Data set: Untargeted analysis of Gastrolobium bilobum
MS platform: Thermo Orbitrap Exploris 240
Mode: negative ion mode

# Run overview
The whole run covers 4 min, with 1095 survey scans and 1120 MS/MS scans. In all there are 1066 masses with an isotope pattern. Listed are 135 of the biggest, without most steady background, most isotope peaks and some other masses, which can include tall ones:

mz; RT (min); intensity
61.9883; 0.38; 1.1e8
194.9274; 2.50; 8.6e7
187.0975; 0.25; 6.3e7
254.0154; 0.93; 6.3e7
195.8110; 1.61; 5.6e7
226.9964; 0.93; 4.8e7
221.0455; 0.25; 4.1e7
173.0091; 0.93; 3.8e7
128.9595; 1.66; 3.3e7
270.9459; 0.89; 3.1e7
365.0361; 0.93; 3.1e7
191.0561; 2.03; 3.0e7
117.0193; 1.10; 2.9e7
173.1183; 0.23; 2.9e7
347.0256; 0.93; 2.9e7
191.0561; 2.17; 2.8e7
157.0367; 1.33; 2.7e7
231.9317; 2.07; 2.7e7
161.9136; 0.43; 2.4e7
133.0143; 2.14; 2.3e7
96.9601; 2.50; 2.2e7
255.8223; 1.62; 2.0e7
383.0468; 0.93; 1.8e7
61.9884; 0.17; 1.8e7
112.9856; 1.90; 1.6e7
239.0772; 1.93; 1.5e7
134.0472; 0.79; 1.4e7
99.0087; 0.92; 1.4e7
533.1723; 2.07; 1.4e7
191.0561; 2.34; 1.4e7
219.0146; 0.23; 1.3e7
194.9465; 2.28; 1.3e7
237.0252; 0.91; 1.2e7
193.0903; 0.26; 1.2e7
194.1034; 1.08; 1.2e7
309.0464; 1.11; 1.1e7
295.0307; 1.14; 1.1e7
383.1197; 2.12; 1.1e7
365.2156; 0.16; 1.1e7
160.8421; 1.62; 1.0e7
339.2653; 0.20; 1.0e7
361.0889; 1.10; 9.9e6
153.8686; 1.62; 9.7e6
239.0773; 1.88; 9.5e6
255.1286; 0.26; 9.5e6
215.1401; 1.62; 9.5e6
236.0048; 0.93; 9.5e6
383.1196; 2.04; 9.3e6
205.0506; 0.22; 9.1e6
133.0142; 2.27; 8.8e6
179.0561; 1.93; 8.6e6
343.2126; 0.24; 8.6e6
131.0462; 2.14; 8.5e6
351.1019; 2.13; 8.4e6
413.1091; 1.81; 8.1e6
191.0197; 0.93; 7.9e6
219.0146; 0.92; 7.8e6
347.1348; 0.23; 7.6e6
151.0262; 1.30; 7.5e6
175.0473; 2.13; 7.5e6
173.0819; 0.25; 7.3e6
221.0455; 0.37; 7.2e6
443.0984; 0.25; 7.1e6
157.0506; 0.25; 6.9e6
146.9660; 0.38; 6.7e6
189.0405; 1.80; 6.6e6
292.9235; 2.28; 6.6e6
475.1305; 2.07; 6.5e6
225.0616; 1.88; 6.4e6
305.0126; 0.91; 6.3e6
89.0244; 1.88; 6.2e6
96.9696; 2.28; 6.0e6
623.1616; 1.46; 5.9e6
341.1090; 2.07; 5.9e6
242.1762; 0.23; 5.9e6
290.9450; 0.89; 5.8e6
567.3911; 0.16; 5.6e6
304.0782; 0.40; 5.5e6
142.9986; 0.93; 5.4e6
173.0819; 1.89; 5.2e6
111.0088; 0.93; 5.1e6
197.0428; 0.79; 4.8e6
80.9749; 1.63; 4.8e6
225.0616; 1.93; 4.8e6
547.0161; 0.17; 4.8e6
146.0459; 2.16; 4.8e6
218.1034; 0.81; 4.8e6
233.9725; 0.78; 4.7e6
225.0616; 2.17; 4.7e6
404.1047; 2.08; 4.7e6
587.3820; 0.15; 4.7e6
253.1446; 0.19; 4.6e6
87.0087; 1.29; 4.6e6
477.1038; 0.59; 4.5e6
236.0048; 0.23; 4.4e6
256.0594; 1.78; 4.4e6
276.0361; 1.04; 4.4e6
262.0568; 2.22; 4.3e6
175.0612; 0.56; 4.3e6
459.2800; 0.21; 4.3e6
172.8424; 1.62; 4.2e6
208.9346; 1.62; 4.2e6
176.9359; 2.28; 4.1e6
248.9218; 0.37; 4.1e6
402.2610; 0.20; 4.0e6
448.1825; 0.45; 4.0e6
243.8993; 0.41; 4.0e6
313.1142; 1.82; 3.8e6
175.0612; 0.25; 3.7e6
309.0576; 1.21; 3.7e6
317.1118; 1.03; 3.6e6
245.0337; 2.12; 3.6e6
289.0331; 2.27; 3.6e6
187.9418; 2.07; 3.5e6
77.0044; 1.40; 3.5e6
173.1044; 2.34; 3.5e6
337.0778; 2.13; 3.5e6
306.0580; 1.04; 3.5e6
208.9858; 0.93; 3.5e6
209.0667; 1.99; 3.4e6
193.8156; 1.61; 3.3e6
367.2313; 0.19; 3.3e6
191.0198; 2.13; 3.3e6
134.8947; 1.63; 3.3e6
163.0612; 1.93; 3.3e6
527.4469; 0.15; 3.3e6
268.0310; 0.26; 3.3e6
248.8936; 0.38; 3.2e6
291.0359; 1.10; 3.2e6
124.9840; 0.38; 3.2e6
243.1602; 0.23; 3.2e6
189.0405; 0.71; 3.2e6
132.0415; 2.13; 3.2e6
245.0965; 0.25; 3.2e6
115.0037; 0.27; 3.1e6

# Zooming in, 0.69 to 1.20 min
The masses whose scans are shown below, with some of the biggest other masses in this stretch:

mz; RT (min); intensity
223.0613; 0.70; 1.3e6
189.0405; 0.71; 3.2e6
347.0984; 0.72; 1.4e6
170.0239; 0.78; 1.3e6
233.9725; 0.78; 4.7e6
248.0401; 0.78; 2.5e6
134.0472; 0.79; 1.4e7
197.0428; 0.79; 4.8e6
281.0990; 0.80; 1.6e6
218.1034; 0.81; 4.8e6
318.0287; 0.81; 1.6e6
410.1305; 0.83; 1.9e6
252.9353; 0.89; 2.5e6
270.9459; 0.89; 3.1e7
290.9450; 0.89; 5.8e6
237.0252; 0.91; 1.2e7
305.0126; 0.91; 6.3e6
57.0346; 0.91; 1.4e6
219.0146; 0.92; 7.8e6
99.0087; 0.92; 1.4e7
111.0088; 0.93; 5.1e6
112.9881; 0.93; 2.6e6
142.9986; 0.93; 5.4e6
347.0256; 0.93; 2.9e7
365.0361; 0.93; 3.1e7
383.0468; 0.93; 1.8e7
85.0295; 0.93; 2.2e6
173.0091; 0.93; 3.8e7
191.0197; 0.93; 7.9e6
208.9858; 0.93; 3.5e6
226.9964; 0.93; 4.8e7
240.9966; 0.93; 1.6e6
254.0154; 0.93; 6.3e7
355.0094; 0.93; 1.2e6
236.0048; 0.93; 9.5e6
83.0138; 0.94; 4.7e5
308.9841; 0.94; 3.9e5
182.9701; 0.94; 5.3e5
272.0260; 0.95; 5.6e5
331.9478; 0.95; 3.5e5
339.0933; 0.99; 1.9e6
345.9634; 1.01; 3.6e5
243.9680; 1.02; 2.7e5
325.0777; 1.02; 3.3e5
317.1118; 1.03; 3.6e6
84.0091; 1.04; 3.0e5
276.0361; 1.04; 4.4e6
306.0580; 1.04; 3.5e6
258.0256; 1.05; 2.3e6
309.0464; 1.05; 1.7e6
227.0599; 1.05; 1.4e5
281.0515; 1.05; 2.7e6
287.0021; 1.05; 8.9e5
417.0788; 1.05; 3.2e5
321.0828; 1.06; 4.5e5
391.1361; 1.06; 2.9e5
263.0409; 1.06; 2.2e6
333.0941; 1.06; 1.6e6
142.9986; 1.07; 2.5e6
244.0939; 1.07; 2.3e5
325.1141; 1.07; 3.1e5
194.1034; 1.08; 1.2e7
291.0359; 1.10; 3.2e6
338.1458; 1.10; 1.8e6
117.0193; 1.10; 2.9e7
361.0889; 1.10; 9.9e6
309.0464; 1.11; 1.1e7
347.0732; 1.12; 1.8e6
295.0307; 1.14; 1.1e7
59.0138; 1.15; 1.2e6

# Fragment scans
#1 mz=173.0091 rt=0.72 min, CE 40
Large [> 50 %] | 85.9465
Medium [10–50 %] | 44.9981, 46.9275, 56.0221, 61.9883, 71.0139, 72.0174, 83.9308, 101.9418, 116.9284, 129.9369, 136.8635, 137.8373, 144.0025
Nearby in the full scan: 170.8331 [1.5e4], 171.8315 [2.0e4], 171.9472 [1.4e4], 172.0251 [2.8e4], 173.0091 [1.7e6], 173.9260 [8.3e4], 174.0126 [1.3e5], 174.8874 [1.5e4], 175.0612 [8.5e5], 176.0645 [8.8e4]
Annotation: Ion formula probably C6H5O6-. Much of the strong signal is not assigned to this ion.

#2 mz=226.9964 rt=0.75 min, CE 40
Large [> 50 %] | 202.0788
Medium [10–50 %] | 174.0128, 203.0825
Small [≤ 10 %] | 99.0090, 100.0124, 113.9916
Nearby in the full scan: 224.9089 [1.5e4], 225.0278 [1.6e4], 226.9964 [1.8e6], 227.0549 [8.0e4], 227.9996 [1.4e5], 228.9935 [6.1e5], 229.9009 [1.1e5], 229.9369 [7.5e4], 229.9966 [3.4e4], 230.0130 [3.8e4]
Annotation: Ion formula probably C6H8ClO7-. Another ion of the same compound would help confirm this. Much of the strong signal is not assigned to this ion.

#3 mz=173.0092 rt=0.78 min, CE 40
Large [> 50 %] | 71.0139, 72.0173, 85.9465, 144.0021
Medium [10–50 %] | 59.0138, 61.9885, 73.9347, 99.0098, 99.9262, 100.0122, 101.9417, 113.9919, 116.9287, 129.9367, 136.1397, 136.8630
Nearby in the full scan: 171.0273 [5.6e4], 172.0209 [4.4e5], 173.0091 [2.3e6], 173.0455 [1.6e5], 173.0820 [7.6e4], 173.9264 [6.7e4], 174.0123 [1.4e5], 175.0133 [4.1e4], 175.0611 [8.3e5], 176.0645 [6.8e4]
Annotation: Ion formula probably C6H5O6-. Much of the strong signal is not assigned to this ion.

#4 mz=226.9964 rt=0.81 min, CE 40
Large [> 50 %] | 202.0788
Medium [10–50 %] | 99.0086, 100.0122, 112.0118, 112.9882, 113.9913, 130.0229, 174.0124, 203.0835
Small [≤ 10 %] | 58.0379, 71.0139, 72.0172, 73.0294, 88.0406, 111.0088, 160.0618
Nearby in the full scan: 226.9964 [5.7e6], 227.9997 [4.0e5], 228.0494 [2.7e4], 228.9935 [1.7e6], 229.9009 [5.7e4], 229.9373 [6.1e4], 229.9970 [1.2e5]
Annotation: Ion formula probably C6H8ClO7-. Another ion of the same compound would help confirm this. Much of the strong signal is not assigned to this ion.

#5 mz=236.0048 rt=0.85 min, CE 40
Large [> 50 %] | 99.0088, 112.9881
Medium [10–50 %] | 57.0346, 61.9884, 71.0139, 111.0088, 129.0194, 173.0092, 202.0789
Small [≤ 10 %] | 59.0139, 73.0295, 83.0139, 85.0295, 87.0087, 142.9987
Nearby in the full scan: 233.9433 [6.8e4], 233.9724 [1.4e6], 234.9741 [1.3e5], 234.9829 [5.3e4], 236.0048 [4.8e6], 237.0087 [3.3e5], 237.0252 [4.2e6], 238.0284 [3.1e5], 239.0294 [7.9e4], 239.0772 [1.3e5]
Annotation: Comes out with scan 1, and the two masses fit one molecule, C6H6O6, as [M-H]- there and [M+NO3]- here. That would make the ion C6H6NO9-.
Peaks: 142.9987: C5H3O5- (CH3NO4 lost) | 129.0194: C5H5O4- (CHNO5 lost) | 112.9881: C4HO4- (C2H5NO5 lost) | 111.0088: C5H3O3- (CH3NO6 lost) | 99.0088: C4H3O3- (C2H3NO6 lost) | 87.0087: C3H3O3- (C3H3NO6 lost) | 85.0295: C4H5O2- (C2HNO7 lost) | 83.0139: C4H3O2- (C2H3NO7 lost) | 73.0295: C3H5O2- (C3HNO7 lost) | 71.0139: C3H3O2- (C3H3NO7 lost) | 59.0139: C2H3O2- (C4H3NO7 lost) | 57.0346: C3H5O- (C3HNO8 lost)

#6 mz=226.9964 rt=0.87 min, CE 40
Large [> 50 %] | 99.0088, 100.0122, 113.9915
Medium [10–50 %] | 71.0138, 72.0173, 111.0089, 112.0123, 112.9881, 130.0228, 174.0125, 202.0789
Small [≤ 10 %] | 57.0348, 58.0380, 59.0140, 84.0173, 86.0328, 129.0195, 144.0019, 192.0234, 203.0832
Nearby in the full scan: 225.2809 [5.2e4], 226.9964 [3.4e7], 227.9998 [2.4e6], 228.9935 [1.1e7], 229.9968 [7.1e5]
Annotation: Ion formula probably C6H8ClO7-. Another ion of the same compound would help confirm this. Much of the strong signal is not assigned to this ion.

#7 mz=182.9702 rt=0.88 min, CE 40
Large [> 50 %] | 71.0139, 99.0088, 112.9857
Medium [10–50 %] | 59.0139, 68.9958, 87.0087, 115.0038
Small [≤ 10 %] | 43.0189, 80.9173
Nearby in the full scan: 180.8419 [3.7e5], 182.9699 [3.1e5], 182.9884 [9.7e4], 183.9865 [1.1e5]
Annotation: Small ions: 115.0038 C4H3O4-, 99.0088 C4H3O3-, 87.0087 C3H3O3-, 71.0139 C3H3O2-, 59.0139 C2H3O2-, 43.0189 C2H3O-.

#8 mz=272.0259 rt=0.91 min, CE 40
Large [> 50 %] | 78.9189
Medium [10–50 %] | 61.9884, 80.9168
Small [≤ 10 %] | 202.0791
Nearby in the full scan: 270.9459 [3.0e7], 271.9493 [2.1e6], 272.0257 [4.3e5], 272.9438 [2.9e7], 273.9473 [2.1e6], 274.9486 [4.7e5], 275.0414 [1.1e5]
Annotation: Reads as inorganic or metal-containing ion. The spectrum may be mixed.

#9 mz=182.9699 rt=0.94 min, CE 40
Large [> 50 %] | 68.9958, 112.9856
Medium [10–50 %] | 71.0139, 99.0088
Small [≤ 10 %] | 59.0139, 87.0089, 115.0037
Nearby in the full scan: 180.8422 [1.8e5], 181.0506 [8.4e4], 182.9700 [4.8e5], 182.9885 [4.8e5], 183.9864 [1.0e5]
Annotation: Small ions: 115.0037 C4H3O4-, 99.0088 C4H3O3-, 87.0089 C3H3O3-, 71.0139 C3H3O2-. The spectrum may be mixed.

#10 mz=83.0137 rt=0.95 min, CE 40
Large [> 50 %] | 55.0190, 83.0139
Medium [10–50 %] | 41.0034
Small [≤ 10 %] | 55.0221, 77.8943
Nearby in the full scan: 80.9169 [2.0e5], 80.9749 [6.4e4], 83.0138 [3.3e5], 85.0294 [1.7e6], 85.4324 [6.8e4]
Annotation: Ion formula C4H3O2-; adduct and structure open.
Peaks: 83.0139: C4H3O2- (precursor) | 55.0190: C3H3O- (CO lost) | 41.0034: C2HO- (C2H2O lost)

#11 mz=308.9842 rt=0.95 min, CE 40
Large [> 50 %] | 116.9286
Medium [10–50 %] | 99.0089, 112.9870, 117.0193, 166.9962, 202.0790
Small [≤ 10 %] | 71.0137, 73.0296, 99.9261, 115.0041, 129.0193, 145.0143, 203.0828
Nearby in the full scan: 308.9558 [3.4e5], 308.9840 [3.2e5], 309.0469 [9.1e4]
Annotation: Small ions: 99.0089 C4H3O3-, 73.0296 C3H5O2-, 71.0137 C3H3O2-. The spectrum may be mixed.

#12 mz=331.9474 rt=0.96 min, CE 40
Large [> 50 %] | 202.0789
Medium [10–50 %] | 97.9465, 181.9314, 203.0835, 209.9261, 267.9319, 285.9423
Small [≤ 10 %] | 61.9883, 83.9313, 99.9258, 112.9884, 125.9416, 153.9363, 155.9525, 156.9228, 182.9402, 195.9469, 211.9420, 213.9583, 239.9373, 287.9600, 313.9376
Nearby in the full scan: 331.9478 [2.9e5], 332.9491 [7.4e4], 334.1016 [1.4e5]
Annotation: Reads as inorganic or metal-containing ion.

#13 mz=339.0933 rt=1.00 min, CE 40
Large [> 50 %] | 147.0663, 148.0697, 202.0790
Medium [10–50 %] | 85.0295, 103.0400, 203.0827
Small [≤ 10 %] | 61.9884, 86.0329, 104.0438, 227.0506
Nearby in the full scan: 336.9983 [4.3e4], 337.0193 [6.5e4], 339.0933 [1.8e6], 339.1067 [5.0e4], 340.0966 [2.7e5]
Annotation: Small ions: 147.0663 C6H11O4-, 103.0400 C4H7O3-, 85.0295 C4H5O2-.

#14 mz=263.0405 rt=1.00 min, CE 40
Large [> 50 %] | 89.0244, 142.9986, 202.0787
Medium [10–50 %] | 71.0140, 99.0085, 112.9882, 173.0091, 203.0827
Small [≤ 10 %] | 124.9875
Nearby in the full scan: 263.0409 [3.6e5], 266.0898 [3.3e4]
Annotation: Ion formula probably C9H11O9-. Another ion of the same compound would help confirm this.
Peaks: 173.0091: C6H5O6- (C3H6O3 lost) | 142.9986: C5H3O5- (C4H8O4 lost) | 112.9882: C4HO4- (C5H10O5 lost) | 99.0085: C4H3O3- (C5H8O6 lost) | 89.0244: C3H5O3- (C6H6O6 lost) | 71.0140: C3H3O2- (C6H8O7 lost)

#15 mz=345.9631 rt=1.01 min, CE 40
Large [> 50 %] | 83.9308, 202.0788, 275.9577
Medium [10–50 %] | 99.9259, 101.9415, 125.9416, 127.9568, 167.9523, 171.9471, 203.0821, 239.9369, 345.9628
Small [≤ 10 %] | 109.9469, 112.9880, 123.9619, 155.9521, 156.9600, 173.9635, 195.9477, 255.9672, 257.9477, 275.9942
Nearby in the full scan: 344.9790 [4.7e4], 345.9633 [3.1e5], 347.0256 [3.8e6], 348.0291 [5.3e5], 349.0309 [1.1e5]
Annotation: Reads as inorganic or metal-containing ion.

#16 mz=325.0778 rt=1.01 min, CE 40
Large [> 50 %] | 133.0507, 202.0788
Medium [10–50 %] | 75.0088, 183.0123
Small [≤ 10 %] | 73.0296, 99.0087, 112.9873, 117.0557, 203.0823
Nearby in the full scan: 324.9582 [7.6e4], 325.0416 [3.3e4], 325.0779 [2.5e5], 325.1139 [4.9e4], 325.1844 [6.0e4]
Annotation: Small ions: 133.0507 C5H9O4-, 117.0557 C5H9O3-, 99.0087 C4H3O3-, 75.0088 C2H3O3-.

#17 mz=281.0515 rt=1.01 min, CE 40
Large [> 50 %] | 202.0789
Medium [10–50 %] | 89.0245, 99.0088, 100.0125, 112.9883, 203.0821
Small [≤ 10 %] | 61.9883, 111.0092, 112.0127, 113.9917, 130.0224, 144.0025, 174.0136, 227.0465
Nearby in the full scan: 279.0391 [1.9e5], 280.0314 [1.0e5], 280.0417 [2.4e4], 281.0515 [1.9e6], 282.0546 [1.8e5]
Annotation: Small ions: 99.0088 C4H3O3-, 89.0245 C3H5O3-.

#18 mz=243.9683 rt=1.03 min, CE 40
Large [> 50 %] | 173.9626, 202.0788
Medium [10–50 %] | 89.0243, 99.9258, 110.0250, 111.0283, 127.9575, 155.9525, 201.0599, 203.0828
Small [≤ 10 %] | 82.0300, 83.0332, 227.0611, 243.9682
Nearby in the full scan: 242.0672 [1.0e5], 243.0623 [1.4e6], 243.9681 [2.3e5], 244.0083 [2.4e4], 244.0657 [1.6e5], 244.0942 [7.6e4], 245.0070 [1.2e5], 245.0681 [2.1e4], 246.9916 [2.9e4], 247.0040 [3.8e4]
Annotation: Reads as metal adduct ion. The spectrum may be mixed.

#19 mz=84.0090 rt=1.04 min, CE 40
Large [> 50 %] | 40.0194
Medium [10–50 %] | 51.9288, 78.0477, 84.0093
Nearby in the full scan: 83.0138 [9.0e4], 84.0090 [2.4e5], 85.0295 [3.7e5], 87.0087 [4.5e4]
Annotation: Ion C3H2NO2-, likely [M-H]- of C3H3NO2; structure open.
Candidates for C3H3NO2 [M-H]-, with the chance of each: Cyanoacetic acid, N#CCC(=O)O (0.38) | not listed (0.62)
Peaks: 84.0093: C3H2NO2- (precursor) | 40.0194: C2H2N- (CO2 lost)

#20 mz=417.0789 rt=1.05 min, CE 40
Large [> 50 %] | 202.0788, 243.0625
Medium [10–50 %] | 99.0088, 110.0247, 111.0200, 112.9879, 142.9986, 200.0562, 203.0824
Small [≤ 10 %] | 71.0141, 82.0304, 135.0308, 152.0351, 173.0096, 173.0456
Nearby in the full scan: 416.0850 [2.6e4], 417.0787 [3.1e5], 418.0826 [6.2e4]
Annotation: Small ions: 173.0096 C6H5O6-, 152.0351 C7H6NO3-, 142.9986 C5H3O5-, 135.0308 C5H3N4O-, 111.0200 C4H3N2O2-, 110.0247 C5H4NO2-, 99.0088 C4H3O3-, 71.0141 C3H3O2-.

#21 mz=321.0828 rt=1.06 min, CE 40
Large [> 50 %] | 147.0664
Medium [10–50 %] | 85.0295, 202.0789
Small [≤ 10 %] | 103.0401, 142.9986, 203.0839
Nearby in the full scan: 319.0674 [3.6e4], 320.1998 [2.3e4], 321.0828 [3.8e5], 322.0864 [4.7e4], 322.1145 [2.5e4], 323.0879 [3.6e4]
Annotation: Small ions: 147.0664 C6H11O4-, 142.9986 C5H3O5-, 103.0401 C4H7O3-, 85.0295 C4H5O2-.

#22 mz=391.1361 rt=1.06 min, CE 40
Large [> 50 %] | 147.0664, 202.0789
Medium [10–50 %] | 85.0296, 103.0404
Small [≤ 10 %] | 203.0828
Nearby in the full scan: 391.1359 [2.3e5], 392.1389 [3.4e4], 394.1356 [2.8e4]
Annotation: Small ions: 147.0664 C6H11O4-, 103.0404 C4H7O3-, 85.0296 C4H5O2-.

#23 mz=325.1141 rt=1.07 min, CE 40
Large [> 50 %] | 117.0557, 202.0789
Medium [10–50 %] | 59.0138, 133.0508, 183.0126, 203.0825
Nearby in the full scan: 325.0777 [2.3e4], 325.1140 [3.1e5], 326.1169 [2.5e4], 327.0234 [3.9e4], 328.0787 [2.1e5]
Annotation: Ion formula probably C12H21O10-.

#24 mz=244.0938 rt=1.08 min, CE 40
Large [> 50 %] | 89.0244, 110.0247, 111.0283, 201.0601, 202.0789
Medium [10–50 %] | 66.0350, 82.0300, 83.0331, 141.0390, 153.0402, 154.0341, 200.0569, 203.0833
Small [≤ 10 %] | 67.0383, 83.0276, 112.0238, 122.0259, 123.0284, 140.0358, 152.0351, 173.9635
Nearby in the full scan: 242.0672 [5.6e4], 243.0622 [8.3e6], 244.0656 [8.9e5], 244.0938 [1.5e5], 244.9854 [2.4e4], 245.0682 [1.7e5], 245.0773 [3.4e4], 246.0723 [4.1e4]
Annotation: Small ions: 140.0358 C6H6NO3-, 110.0247 C5H4NO2-, 89.0244 C3H5O3-, 82.0300 C4H4NO-, 66.0350 C4H4N-. Commonly read as 89.0244 (lactate), though other structures fit. The spectrum may be mixed.

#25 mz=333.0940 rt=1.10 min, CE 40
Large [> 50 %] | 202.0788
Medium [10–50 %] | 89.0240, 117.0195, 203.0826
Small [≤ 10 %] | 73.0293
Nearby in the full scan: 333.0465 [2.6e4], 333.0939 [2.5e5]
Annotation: Small ions: 117.0195 C4H5O4-, 89.0240 C3H5O3-, 73.0293 C3H5O2-. Commonly read as 89.0240 (lactate), though other structures fit. Candidate ion formulas, none certain: C18H15F2O4-, score 0.46.

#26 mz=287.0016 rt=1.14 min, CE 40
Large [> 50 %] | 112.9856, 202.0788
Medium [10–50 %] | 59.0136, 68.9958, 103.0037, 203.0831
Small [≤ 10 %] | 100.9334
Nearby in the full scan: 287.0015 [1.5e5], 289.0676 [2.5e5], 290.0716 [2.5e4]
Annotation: Small ions: 103.0037 C3H3O4-, 59.0136 C2H3O2-.

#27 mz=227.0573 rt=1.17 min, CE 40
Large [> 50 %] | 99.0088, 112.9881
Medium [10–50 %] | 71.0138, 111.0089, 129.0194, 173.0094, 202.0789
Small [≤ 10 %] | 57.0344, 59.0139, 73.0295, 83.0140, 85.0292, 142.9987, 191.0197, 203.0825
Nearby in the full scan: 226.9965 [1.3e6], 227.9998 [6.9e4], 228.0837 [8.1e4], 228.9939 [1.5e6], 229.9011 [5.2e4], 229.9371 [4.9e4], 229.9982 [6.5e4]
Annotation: Ion formula probably C10H11O6-. The spectrum may be mixed.
Peaks: 173.0094: C6H5O6- (C4H6 lost) | 142.9987: C5H3O5- (C5H8O lost) | 129.0194: C5H5O4- (C5H6O2 lost) | 112.9881: C4HO4- (C6H10O2 lost) | 111.0089: C5H3O3- (C5H8O3 lost) | 99.0088: C4H3O3- (C6H8O3 lost) | 85.0292: C4H5O2- (C6H6O4 lost) | 83.0140: C4H3O2- (C6H8O4 lost) | 73.0295: C3H5O2- (C7H6O4 lost) | 71.0138: C3H3O2- (C7H8O4 lost) | 59.0139: C2H3O2- (C8H8O4 lost) | 57.0344: C3H5O- (C7H6O5 lost)

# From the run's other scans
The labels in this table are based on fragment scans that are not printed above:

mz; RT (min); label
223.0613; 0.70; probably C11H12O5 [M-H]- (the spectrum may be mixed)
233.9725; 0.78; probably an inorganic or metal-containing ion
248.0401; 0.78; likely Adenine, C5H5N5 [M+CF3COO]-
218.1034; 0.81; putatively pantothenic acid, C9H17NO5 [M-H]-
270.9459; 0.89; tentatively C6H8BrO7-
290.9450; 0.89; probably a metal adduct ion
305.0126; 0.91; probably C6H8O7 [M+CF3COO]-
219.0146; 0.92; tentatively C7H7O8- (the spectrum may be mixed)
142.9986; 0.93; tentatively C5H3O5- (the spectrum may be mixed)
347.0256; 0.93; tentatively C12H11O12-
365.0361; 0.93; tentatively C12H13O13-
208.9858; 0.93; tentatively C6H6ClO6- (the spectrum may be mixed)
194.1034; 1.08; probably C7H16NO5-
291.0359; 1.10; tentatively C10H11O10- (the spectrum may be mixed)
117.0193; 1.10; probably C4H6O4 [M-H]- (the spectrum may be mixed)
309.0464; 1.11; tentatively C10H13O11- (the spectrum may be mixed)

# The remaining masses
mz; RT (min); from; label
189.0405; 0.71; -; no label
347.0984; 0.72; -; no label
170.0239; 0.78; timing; probably [M+Cl]- of the molecule that gives 248.0401 (likely Adenine)
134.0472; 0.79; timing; probably [M-H]- of the molecule that gives 248.0401 (likely Adenine)
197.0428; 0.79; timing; probably [M+NO3]- of the molecule that gives 248.0401 (likely Adenine)
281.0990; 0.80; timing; probably [M+NO3]- of the molecule that gives 218.1034 (putatively pantothenic acid)
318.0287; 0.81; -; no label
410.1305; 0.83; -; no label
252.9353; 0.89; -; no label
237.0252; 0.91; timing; probably [M+HCOO]- of the molecule that gives 305.0126 (C6H8O7)
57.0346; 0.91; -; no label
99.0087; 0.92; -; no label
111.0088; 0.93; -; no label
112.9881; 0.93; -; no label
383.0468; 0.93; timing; probably [2M-H]- of the molecule that gives 305.0126 (C6H8O7)
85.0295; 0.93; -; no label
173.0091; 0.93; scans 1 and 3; tentatively C6H5O6- (the spectrum may be mixed)
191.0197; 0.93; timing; probably [M-H]- of the molecule that gives 305.0126 (C6H8O7)
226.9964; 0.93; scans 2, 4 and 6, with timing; probably [M+Cl]- of the molecule that gives 305.0126 (C6H8O7)
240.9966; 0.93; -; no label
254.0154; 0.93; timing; probably [M+NO3]- of the molecule that gives 305.0126 (C6H8O7)
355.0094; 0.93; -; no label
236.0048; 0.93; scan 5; C6H6NO9-
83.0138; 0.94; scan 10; C4H3O2-
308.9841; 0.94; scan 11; no label
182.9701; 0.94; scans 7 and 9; no label
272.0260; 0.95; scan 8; probably an inorganic or metal-containing ion
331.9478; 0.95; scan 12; probably an inorganic or metal-containing ion
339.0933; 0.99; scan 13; no label
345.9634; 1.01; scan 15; probably an inorganic or metal-containing ion
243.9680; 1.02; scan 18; probably a metal adduct ion
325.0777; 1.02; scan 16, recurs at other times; no label (perhaps background, or a peak's tail)
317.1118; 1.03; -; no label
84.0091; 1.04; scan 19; probably C3H3NO2 [M-H]-
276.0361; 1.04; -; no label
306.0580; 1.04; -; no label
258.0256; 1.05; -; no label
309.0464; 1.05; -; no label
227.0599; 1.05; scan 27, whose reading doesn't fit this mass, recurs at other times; no label (perhaps background, or a peak's tail)
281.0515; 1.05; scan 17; no label
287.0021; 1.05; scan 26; no label
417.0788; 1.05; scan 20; no label
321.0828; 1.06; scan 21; no label
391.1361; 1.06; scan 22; no label
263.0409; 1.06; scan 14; tentatively C9H11O9-
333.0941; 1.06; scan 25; no label
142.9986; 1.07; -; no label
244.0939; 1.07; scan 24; no label
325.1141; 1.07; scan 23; tentatively C12H21O10-
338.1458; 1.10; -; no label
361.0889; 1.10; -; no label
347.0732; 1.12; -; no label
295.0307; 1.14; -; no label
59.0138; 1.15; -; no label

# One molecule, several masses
- At 0.78 min, 4 masses probably come from one molecule, likely Adenine (C5H5N5): 248.0401 [M+CF3COO]-, 134.0472 [M-H]-, 170.0239 [M+Cl]- and 197.0428 [M+NO3]-.
- At 0.81 min, 2 masses probably come from one molecule, putatively pantothenic acid (C9H17NO5): 218.1034 [M-H]- and 281.0990 [M+NO3]-.
- At 0.91 min, 6 masses probably come from one molecule, C6H8O7: 305.0126 [M+CF3COO]-, 191.0197 [M-H]-, 237.0252 [M+HCOO]-, 226.9964 [M+Cl]-, 254.0154 [M+NO3]- and 383.0468 [2M-H]-.